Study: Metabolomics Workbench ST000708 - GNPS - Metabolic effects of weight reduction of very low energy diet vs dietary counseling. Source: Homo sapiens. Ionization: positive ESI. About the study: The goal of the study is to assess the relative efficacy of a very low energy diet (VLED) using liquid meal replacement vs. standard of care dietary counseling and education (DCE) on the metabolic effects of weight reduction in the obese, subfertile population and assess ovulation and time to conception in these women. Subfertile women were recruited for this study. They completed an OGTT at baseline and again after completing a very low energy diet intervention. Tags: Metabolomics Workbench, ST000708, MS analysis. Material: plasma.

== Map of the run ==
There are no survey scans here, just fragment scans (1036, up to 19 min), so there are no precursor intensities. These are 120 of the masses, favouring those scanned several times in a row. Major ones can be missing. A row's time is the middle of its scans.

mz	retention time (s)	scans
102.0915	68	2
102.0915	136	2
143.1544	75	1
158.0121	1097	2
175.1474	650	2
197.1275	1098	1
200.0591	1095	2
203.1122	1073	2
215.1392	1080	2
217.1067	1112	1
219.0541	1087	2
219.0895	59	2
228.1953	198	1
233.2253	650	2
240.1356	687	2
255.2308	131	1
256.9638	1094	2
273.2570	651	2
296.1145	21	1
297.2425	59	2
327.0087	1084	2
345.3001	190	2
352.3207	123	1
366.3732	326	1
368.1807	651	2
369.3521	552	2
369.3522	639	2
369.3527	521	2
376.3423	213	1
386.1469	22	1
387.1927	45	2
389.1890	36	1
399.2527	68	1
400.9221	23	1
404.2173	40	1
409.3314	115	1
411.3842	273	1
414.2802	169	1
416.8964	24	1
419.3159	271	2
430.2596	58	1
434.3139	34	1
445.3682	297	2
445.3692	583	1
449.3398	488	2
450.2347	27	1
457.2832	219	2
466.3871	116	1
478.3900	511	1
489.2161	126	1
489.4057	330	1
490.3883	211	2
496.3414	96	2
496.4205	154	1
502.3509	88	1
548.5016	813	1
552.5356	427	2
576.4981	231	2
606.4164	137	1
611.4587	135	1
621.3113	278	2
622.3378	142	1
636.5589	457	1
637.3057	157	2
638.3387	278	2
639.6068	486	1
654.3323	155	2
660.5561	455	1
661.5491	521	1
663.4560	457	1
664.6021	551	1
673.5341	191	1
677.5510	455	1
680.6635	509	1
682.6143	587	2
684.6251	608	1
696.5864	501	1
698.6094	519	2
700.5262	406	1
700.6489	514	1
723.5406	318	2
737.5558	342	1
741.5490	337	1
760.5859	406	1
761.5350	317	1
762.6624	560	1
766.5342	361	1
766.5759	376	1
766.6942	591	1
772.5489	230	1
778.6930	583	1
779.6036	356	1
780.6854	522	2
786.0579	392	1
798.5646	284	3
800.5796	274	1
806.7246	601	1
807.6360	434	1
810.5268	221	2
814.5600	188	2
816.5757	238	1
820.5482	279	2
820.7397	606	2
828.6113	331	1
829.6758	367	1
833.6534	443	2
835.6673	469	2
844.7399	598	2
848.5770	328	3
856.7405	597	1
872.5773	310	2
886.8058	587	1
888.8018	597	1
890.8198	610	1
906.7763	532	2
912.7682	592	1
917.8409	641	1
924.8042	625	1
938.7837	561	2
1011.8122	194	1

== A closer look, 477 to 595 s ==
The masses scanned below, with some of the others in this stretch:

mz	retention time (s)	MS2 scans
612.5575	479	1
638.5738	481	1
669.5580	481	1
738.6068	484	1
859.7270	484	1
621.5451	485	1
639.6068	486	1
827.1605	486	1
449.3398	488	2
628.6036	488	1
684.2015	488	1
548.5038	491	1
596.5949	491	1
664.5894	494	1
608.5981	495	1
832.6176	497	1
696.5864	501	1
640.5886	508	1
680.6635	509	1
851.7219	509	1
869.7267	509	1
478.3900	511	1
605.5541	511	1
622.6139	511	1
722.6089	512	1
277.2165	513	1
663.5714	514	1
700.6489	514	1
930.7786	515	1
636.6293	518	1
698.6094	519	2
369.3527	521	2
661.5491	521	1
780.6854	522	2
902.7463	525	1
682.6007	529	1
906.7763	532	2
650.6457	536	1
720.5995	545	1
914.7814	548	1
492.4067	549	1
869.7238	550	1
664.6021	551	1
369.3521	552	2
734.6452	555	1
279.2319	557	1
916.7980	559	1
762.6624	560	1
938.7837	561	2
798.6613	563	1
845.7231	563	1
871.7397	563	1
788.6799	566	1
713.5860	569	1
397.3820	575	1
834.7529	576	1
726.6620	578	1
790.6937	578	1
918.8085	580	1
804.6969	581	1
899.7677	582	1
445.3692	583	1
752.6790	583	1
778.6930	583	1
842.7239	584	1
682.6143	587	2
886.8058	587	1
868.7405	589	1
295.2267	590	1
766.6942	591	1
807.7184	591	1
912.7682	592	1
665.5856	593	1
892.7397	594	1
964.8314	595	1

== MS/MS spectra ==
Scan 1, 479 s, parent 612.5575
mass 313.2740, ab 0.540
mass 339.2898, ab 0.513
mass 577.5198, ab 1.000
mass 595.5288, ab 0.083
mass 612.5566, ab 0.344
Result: DG 16:0_18:1, C37H70O5, [M+NH4]+; diacylglycerol by its class-specific fragments.
Peak assignments: 612.5566 C37H74NO5+ precursor | 595.5288 C37H71O5+ loss of NH3 | 577.5198 C37H69O4+ loss of H2O + NH3 | 339.2898 C21H39O3+ | 313.2740 C19H37O3+

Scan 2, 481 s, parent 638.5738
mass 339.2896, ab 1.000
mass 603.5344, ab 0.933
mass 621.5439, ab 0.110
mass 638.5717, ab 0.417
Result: DG 18:1_18:1, C39H72O5, [M+NH4]+; diacylglycerol by its class-specific fragments.
Peak assignments: 638.5717 C39H76NO5+ precursor | 621.5439 C39H73O5+ loss of NH3 | 603.5344 C39H71O4+ loss of H2O + NH3 | 339.2896 C21H39O3+

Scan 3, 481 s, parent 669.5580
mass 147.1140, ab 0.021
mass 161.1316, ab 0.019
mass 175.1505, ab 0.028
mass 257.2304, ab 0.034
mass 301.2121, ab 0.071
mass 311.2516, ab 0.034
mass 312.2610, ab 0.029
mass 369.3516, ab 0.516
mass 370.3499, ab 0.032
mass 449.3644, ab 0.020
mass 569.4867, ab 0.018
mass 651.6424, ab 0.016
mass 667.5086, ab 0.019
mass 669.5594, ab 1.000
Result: Tentatively the lipid CE 18:3 (C45H74O2, [M+Na]+).
Peak assignments: 669.5594 C45H74NaO2+ precursor | 369.3516 C27H45+ | 301.2121 C18H30NaO2+

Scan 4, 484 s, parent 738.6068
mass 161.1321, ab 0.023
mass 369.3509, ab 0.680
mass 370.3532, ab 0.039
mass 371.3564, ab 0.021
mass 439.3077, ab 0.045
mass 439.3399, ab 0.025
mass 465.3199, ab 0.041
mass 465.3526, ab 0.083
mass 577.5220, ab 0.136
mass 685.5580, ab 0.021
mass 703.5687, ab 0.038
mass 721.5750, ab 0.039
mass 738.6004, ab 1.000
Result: Tentative composition C47H80NO5+. Class: Steroids and steroid derivatives. A better scan would help confirm this.
Peak assignments: 738.6004 C47H80NO5+ precursor | 721.5750 C47H77O5+ loss of NH3 | 703.5687 C47H75O4+ loss of H2O + NH3 | 369.3509 C27H45+

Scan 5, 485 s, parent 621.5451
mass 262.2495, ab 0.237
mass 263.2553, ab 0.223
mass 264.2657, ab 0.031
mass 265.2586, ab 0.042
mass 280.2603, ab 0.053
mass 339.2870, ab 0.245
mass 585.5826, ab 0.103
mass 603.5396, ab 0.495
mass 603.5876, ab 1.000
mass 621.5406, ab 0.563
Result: Elutes with scan 2, and together they fit one molecule, C39H72O5, as [M+NH4]+ there and [M+H]+ here. That would make the ion C39H73O5+.

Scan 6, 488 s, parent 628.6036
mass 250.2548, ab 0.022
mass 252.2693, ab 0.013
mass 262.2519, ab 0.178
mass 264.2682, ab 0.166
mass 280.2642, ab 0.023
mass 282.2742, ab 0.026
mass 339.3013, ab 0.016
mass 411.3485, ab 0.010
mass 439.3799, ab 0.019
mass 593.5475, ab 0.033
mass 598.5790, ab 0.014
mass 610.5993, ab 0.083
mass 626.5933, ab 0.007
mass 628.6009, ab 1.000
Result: Tentative composition C42H78NO2+. A better scan would help confirm this.
Peak assignments: 628.6009 C42H78NO2+ precursor | 280.2642 C18H34NO+ | 264.2682 C18H34N+ | 262.2519 C18H32N+ | 252.2693 C17H34N+

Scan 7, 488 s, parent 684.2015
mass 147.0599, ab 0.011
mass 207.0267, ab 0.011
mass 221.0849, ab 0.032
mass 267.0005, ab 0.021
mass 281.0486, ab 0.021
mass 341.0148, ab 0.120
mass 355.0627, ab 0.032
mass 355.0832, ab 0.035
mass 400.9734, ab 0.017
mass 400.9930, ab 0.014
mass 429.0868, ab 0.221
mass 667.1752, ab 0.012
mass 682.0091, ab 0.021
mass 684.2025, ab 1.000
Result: Likely siloxane background ion.

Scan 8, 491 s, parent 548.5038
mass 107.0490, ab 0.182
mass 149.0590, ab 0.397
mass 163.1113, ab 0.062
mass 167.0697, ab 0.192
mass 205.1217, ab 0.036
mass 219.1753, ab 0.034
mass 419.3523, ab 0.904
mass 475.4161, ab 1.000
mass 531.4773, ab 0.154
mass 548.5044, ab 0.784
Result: [M+NH4]+ of C35H62O3; probably Irganox 1076, CCCCCCCCCCCCCCCCCCOC(=O)CCc1cc(C(C)(C)C)c(O)c(C(C)(C)C)c1 or a near isomer.
Ranked candidates for C35H62O3 [M+NH4]+: Irganox 1076, CCCCCCCCCCCCCCCCCCOC(=O)CCc1cc(C(C)(C)C)c(O)c(C(C)(C)C)c1 39% | octadecyl 3-(2,3-ditert-butyl-4-hydroxyphenyl)propanoate, CCCCCCCCCCCCCCCCCCOC(=O)CCc1ccc(O)c(C(C)(C)C)c1C(C)(C)C 3% | not listed 58%
Peak assignments: 548.5044 C35H66NO3+ precursor | 531.4773 C35H63O3+ loss of NH3 | 475.4161 C31H55O3+ loss of C4H11N | 419.3523 C27H47O3+ loss of C8H19N | 167.0697 C9H11O3+ | 163.1113 C11H15O+ | 149.0590 C9H9O2+ | 107.0490 C7H7O+

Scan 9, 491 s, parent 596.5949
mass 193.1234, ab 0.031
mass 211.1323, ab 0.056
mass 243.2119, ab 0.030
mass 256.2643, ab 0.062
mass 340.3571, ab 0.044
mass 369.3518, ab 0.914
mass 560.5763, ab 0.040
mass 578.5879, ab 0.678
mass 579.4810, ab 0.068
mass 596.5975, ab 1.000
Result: Composition C38H78NO3+; not identified further.

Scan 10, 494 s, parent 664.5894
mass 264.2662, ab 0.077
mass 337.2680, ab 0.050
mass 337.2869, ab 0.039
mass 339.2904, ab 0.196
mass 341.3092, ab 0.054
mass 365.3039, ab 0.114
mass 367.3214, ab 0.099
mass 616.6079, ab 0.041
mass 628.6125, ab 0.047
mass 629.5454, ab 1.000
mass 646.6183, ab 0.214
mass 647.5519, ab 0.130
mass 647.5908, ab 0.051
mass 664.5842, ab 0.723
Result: Composition C41H78NO5+; not identified further. A better scan would help confirm this.

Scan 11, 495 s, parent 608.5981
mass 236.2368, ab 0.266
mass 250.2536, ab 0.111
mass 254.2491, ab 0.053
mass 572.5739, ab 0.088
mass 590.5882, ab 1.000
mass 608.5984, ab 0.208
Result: Tentatively the lipid Cer 39:1;O2 (C39H77NO3, [M+H]+).
Peak assignments: 608.5984 C39H78NO3+ precursor | 590.5882 C39H76NO2+ loss of H2O | 572.5739 C39H74NO+ loss of 2 H2O | 254.2491 C16H32NO+ | 250.2536 C17H32N+ | 236.2368 C16H30N+

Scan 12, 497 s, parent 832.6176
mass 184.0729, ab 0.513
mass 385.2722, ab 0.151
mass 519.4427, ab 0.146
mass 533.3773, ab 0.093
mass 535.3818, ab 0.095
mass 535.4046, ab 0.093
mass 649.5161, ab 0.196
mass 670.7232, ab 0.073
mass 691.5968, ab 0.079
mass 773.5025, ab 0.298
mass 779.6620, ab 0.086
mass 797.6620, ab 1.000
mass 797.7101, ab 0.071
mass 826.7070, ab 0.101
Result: Tentative composition C47H88NNaO7P+. Another ion of the same compound would help confirm this.

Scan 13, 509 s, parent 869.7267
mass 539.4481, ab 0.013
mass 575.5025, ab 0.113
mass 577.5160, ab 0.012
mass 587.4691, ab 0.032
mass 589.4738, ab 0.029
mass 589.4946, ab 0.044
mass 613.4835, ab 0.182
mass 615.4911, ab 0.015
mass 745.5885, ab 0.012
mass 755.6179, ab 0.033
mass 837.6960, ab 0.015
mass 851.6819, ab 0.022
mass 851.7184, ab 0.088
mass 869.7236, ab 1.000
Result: Tentative composition C55H97O7+.
Peak assignments: 869.7236 C55H97O7+ precursor | 837.6960 C54H93O6+ loss of CH4O | 755.6179 C48H83O6+ loss of C7H14O | 613.4835 C39H65O5+ | 587.4691 C37H63O5+ | 577.5160 C37H69O4+ | 575.5025 C37H67O4+ | 539.4481 C36H59O3+

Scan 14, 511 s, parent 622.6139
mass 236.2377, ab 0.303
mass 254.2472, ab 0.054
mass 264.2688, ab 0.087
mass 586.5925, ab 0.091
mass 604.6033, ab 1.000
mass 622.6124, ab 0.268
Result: Tentatively the lipid Cer 40:1;O2 (C40H79NO3, [M+H]+).
Peak assignments: 622.6124 C40H80NO3+ precursor | 604.6033 C40H78NO2+ loss of H2O | 586.5925 C40H76NO+ loss of 2 H2O | 264.2688 C18H34N+ | 254.2472 C16H32NO+ | 236.2377 C16H30N+

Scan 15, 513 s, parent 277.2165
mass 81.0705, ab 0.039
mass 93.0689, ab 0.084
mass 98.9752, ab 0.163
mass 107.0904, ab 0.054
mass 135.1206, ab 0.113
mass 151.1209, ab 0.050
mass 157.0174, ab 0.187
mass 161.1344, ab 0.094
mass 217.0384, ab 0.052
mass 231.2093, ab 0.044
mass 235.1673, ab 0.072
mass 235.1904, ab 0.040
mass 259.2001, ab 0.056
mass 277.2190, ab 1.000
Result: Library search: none. No formula scored well. Neutral losses: CH2O2 to 231.2093. Fragments with one fitting formula: 81.0705 C6H9+.

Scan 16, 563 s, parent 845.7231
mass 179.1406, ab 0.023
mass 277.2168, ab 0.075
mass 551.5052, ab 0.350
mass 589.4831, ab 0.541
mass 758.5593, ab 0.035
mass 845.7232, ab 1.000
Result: Tentative composition C53H97O7+.
Peak assignments: 845.7232 C53H97O7+ precursor | 589.4831 C37H65O5+ | 551.5052 C35H67O4+ | 277.2168 C18H29O2+

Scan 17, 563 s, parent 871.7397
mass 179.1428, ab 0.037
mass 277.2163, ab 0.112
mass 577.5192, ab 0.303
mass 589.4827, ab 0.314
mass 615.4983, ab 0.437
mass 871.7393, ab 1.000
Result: Tentative composition C55H99O7+.
Peak assignments: 871.7393 C55H99O7+ precursor | 615.4983 C39H67O5+ | 589.4827 C37H65O5+ | 577.5192 C37H69O4+ | 277.2163 C18H29O2+ | 179.1428 C12H19O+

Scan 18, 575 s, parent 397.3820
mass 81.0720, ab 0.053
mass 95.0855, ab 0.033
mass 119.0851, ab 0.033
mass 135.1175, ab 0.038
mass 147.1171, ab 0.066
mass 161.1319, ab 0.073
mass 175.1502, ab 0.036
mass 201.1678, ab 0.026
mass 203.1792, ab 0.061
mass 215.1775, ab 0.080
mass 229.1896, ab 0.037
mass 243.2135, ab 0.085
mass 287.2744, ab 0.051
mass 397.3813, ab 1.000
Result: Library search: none. No formula scored well. Fragments with one fitting formula: 161.1319 C12H17+, 147.1171 C11H15+, 135.1175 C10H15+, 119.0851 C9H11+, 95.0855 C7H11+.

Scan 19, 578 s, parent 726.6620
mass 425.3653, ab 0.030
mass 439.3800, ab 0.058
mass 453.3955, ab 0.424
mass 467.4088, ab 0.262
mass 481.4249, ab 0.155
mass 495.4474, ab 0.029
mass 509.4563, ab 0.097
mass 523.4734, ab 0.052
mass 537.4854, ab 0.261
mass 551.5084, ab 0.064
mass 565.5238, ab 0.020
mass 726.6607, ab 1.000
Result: triacylglycerol; TG 41:0; C44H84O6; [M+NH4]+.
Peak assignments: 726.6607 C44H88NO6+ precursor | 537.4854 C34H65O4+ loss of C10H23NO2 | 523.4734 C33H63O4+ | 509.4563 C32H61O4+ | 481.4249 C30H57O4+ | 467.4088 C29H55O4+ | 453.3955 C28H53O4+ | 439.3800 C27H51O4+

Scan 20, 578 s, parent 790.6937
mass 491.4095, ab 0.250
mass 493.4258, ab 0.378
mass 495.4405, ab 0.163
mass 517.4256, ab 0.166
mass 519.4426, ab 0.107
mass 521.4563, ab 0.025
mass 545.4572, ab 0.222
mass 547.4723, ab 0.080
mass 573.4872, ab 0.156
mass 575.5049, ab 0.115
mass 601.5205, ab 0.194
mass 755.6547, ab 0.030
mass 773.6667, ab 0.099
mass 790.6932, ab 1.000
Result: Level 3: TG 46:3 | C49H88O6 | [M+NH4]+.
Peak assignments: 790.6932 C49H92NO6+ precursor | 773.6667 C49H89O6+ loss of NH3 | 755.6547 C49H87O5+ loss of H2O + NH3 | 601.5205 C39H69O4+ loss of C10H23NO2 | 575.5049 C37H67O4+ | 573.4872 C37H65O4+ | 547.4723 C35H63O4+ | 545.4572 C35H61O4+ | 521.4563 C33H61O4+ | 519.4426 C33H59O4+ | 517.4256 C33H57O4+ | 495.4405 C31H59O4+ | 493.4258 C31H57O4+ | 491.4095 C31H55O4+

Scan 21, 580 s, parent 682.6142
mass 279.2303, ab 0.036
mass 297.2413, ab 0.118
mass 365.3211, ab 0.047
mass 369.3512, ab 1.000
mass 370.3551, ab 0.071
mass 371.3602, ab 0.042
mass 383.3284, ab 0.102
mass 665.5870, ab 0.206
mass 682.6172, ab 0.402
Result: Lipid CE 18:2;O (C45H76O3, [M+NH4]+); chains and positions are not fixed.
Peak assignments: 682.6172 C45H80NO3+ precursor | 665.5870 C45H77O3+ loss of NH3 | 383.3284 C27H43O+ | 369.3512 C27H45+ | 365.3211 C27H41+ | 297.2413 C18H33O3+

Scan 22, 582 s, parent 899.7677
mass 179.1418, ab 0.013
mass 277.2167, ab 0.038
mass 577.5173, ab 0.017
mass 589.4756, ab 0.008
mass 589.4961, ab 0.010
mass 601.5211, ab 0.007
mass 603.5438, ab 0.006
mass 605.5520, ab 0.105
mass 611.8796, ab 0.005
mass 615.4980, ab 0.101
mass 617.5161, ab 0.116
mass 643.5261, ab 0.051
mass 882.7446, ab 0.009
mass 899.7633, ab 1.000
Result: Tentative composition C57H103O7+.
Peak assignments: 899.7633 C57H103O7+ precursor | 643.5261 C41H71O5+ | 617.5161 C39H69O5+ | 615.4980 C39H67O5+ | 605.5520 C39H73O4+ | 601.5211 C39H69O4+ | 577.5173 C37H69O4+ | 277.2167 C18H29O2+ | 179.1418 C12H19O+

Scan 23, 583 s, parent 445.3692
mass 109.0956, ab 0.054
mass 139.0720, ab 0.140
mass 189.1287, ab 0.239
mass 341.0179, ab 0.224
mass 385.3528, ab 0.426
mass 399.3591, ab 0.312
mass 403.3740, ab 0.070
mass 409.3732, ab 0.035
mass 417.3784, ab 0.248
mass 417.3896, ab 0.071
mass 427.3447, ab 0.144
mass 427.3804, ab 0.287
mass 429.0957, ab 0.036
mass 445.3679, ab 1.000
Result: Tentative composition C29H49O3+. The call may need more than this one scan.

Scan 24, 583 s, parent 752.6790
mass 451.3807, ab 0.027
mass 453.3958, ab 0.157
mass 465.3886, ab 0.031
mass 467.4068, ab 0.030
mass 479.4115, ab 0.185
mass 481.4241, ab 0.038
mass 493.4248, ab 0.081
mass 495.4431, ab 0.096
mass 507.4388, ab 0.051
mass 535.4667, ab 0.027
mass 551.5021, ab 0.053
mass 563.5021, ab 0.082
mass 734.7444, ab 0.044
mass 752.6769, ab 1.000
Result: Level 3: TG 43:1 | C46H86O6 | [M+NH4]+.
Peak assignments: 752.6769 C46H90NO6+ precursor | 563.5021 C36H67O4+ loss of C10H23NO2 | 551.5021 C35H67O4+ | 507.4388 C32H59O4+ | 495.4431 C31H59O4+ | 493.4248 C31H57O4+ | 481.4241 C30H57O4+ | 479.4115 C30H55O4+ | 467.4068 C29H55O4+ | 453.3958 C28H53O4+ | 451.3807 C28H51O4+

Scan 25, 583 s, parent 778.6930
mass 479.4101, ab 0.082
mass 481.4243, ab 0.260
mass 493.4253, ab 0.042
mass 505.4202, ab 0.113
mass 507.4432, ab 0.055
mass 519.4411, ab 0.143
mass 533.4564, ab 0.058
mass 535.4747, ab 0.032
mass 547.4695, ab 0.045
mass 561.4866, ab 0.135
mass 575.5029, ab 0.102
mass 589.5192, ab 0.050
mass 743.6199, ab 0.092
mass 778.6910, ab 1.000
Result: Level 3: TG 45:2 | C48H88O6 | [M+NH4]+. Only the total of carbons and double bonds is known.
Peak assignments: 778.6910 C48H92NO6+ precursor | 589.5192 C38H69O4+ loss of C10H23NO2 | 575.5029 C37H67O4+ | 561.4866 C36H65O4+ | 547.4695 C35H63O4+ | 535.4747 C34H63O4+ | 533.4564 C34H61O4+ | 519.4411 C33H59O4+ | 507.4432 C32H59O4+ | 493.4253 C31H57O4+ | 481.4243 C30H57O4+ | 479.4101 C30H55O4+

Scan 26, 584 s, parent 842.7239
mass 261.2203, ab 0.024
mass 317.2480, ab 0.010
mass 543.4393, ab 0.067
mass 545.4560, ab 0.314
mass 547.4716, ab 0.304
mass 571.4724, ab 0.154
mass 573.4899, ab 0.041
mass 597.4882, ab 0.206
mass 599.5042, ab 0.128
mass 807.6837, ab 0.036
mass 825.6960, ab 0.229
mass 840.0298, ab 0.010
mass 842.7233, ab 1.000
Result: [M+NH4]+ of TG 50:5, C53H92O6 (rule-based lipid annotation). Only the total of carbons and double bonds is known.
Peak assignments: 842.7233 C53H96NO6+ precursor | 825.6960 C53H93O6+ loss of NH3 | 807.6837 C53H91O5+ loss of H2O + NH3 | 599.5042 C39H67O4+ | 597.4882 C39H65O4+ | 573.4899 C37H65O4+ | 571.4724 C37H63O4+ | 547.4716 C35H63O4+ | 545.4560 C35H61O4+ | 543.4393 C35H59O4+ | 261.2203 C18H29O+

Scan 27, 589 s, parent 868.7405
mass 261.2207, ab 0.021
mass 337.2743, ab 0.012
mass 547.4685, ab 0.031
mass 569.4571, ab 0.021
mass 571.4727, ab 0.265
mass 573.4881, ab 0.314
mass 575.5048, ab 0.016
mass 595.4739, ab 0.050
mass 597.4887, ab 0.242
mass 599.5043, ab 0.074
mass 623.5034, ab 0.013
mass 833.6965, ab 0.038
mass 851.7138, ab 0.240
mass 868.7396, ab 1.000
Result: Lipid: TG 52:6 (C55H94O6, [M+NH4]+).
Peak assignments: 868.7396 C55H98NO6+ precursor | 851.7138 C55H95O6+ loss of NH3 | 833.6965 C55H93O5+ loss of H2O + NH3 | 623.5034 C41H67O4+ | 599.5043 C39H67O4+ | 597.4887 C39H65O4+ | 595.4739 C39H63O4+ | 575.5048 C37H67O4+ | 573.4881 C37H65O4+ | 571.4727 C37H63O4+ | 569.4571 C37H61O4+ | 547.4685 C35H63O4+ | 261.2207 C18H29O+

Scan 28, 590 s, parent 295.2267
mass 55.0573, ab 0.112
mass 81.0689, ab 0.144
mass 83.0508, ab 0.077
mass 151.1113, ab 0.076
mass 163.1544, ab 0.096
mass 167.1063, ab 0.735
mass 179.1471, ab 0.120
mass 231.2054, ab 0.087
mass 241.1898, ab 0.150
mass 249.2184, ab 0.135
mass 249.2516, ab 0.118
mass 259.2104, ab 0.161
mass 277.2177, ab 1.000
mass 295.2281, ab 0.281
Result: C18H31O3+; most likely C18H30O3 as [M+H]+. No structure assigned.
Peak assignments: 295.2281 C18H31O3+ precursor | 277.2177 C18H29O2+ loss of H2O | 167.1063 C10H15O2+ loss of C8H16O | 151.1113 C10H15O+ loss of C8H16O2 | 81.0689 C6H9+

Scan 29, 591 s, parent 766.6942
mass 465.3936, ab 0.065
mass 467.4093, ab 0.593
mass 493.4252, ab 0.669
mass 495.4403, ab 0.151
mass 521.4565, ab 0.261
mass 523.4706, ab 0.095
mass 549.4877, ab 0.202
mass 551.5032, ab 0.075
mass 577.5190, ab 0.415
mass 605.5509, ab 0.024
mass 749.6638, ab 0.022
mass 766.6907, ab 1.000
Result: Level 3: TG 44:1 | C47H88O6 | [M+NH4]+. Sum composition; the individual chains are not resolved.
Peak assignments: 766.6907 C47H92NO6+ precursor | 577.5190 C37H69O4+ loss of C10H23NO2 | 551.5032 C35H67O4+ | 549.4877 C35H65O4+ | 523.4706 C33H63O4+ | 521.4565 C33H61O4+ | 495.4403 C31H59O4+ | 493.4252 C31H57O4+ | 467.4093 C29H55O4+ | 465.3936 C29H53O4+

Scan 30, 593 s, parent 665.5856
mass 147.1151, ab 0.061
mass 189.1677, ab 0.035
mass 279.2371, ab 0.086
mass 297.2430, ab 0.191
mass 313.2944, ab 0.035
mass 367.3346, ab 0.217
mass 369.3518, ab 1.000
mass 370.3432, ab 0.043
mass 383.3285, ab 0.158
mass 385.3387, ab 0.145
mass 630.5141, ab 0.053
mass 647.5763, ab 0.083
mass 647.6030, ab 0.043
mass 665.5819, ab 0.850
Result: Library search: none. Formula candidates: C45H77O3+, score 0.86. Top candidate: [M+H]+ of C45H76O3. Under C45H77O3+: peaks explained: 647.5763 C45H75O2+, 383.3285 C27H43O+, 369.3518 C27H45+, 367.3346 C27H43+, 297.2430 C18H33O3+.

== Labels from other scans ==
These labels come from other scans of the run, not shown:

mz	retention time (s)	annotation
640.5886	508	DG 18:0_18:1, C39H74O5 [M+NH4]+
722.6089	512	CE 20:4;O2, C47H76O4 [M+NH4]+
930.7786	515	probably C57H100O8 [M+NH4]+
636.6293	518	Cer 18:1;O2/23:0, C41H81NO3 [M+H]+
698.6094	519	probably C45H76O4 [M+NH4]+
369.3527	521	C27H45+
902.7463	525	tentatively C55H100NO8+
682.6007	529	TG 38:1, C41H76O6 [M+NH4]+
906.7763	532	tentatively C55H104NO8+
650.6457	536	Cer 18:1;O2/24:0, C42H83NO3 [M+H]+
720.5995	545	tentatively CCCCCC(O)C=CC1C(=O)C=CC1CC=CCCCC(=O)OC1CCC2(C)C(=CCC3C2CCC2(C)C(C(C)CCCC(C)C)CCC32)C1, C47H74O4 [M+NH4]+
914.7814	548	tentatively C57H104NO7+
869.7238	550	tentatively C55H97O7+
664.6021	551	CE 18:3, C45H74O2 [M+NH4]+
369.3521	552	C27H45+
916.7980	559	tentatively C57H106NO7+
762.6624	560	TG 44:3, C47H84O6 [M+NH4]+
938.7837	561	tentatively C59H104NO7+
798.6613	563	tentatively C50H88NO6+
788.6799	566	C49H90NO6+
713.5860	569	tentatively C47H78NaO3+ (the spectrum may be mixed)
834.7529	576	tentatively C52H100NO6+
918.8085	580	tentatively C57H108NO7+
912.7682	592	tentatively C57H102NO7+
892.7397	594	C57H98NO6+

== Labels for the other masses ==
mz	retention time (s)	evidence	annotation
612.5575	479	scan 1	DG 16:0_18:1, C37H70O5 [M+NH4]+
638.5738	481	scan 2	DG 18:1_18:1, C39H72O5 [M+NH4]+
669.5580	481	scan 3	tentatively CE 18:3, C45H74O2 [M+Na]+
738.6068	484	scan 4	tentatively C47H80NO5+
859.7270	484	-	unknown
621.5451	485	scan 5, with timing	probably [M+H]+ of the molecule that gives 638.5738 (DG 18:1_18:1)
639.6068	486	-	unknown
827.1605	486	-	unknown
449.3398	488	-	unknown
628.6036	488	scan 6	tentatively C42H78NO2+
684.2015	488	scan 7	probably a siloxane background ion
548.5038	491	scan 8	likely Irganox 1076 or an isomer, C35H62O3 [M+NH4]+, usually a lab contaminant
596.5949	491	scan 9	probably C38H78NO3+
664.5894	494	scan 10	probably C41H78NO5+
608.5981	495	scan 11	tentatively Cer 39:1;O2, C39H77NO3 [M+H]+
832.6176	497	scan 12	tentatively C47H88NNaO7P+
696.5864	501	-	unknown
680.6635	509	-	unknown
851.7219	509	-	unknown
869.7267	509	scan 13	tentatively C55H97O7+
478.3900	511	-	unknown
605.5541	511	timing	probably [M+H-H2O]+ of the molecule that gives 640.5886 (DG 18:0_18:1)
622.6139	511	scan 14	tentatively Cer 40:1;O2, C40H79NO3 [M+H]+
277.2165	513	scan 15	unknown
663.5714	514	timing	probably [M+H-H2O]+ of the molecule that gives 698.6094 (C45H76O4)
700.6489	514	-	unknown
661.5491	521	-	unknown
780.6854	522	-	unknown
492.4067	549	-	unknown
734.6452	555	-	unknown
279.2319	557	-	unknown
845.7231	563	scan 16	tentatively C53H97O7+
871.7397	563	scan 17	tentatively C55H99O7+
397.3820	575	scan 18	unknown
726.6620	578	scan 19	TG 41:0, C44H84O6 [M+NH4]+
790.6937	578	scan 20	TG 46:3, C49H88O6 [M+NH4]+
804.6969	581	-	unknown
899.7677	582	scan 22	tentatively C57H103O7+
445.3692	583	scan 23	tentatively C29H49O3+
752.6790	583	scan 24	TG 43:1, C46H86O6 [M+NH4]+
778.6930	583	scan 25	TG 45:2, C48H88O6 [M+NH4]+
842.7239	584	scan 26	TG 50:5, C53H92O6 [M+NH4]+
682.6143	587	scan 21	CE 18:2;O, C45H76O3 [M+NH4]+
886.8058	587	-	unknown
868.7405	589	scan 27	TG 52:6, C55H94O6 [M+NH4]+
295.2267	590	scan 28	probably C18H30O3 [M+H]+
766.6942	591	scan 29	TG 44:1, C47H88O6 [M+NH4]+
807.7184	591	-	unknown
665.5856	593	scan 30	unknown
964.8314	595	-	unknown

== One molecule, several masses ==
- At 481 s, 2 masses probably come from one molecule, DG 18:1_18:1 (C39H72O5): 638.5738 [M+NH4]+ and 621.5451 [M+H]+.
- At 508 s, 2 masses probably come from one molecule, DG 18:0_18:1 (C39H74O5): 640.5886 [M+NH4]+ and 605.5541 [M+H-H2O]+.
- At 519 s, 2 masses probably come from one molecule, C45H76O4: 698.6094 [M+NH4]+ and 663.5714 [M+H-H2O]+.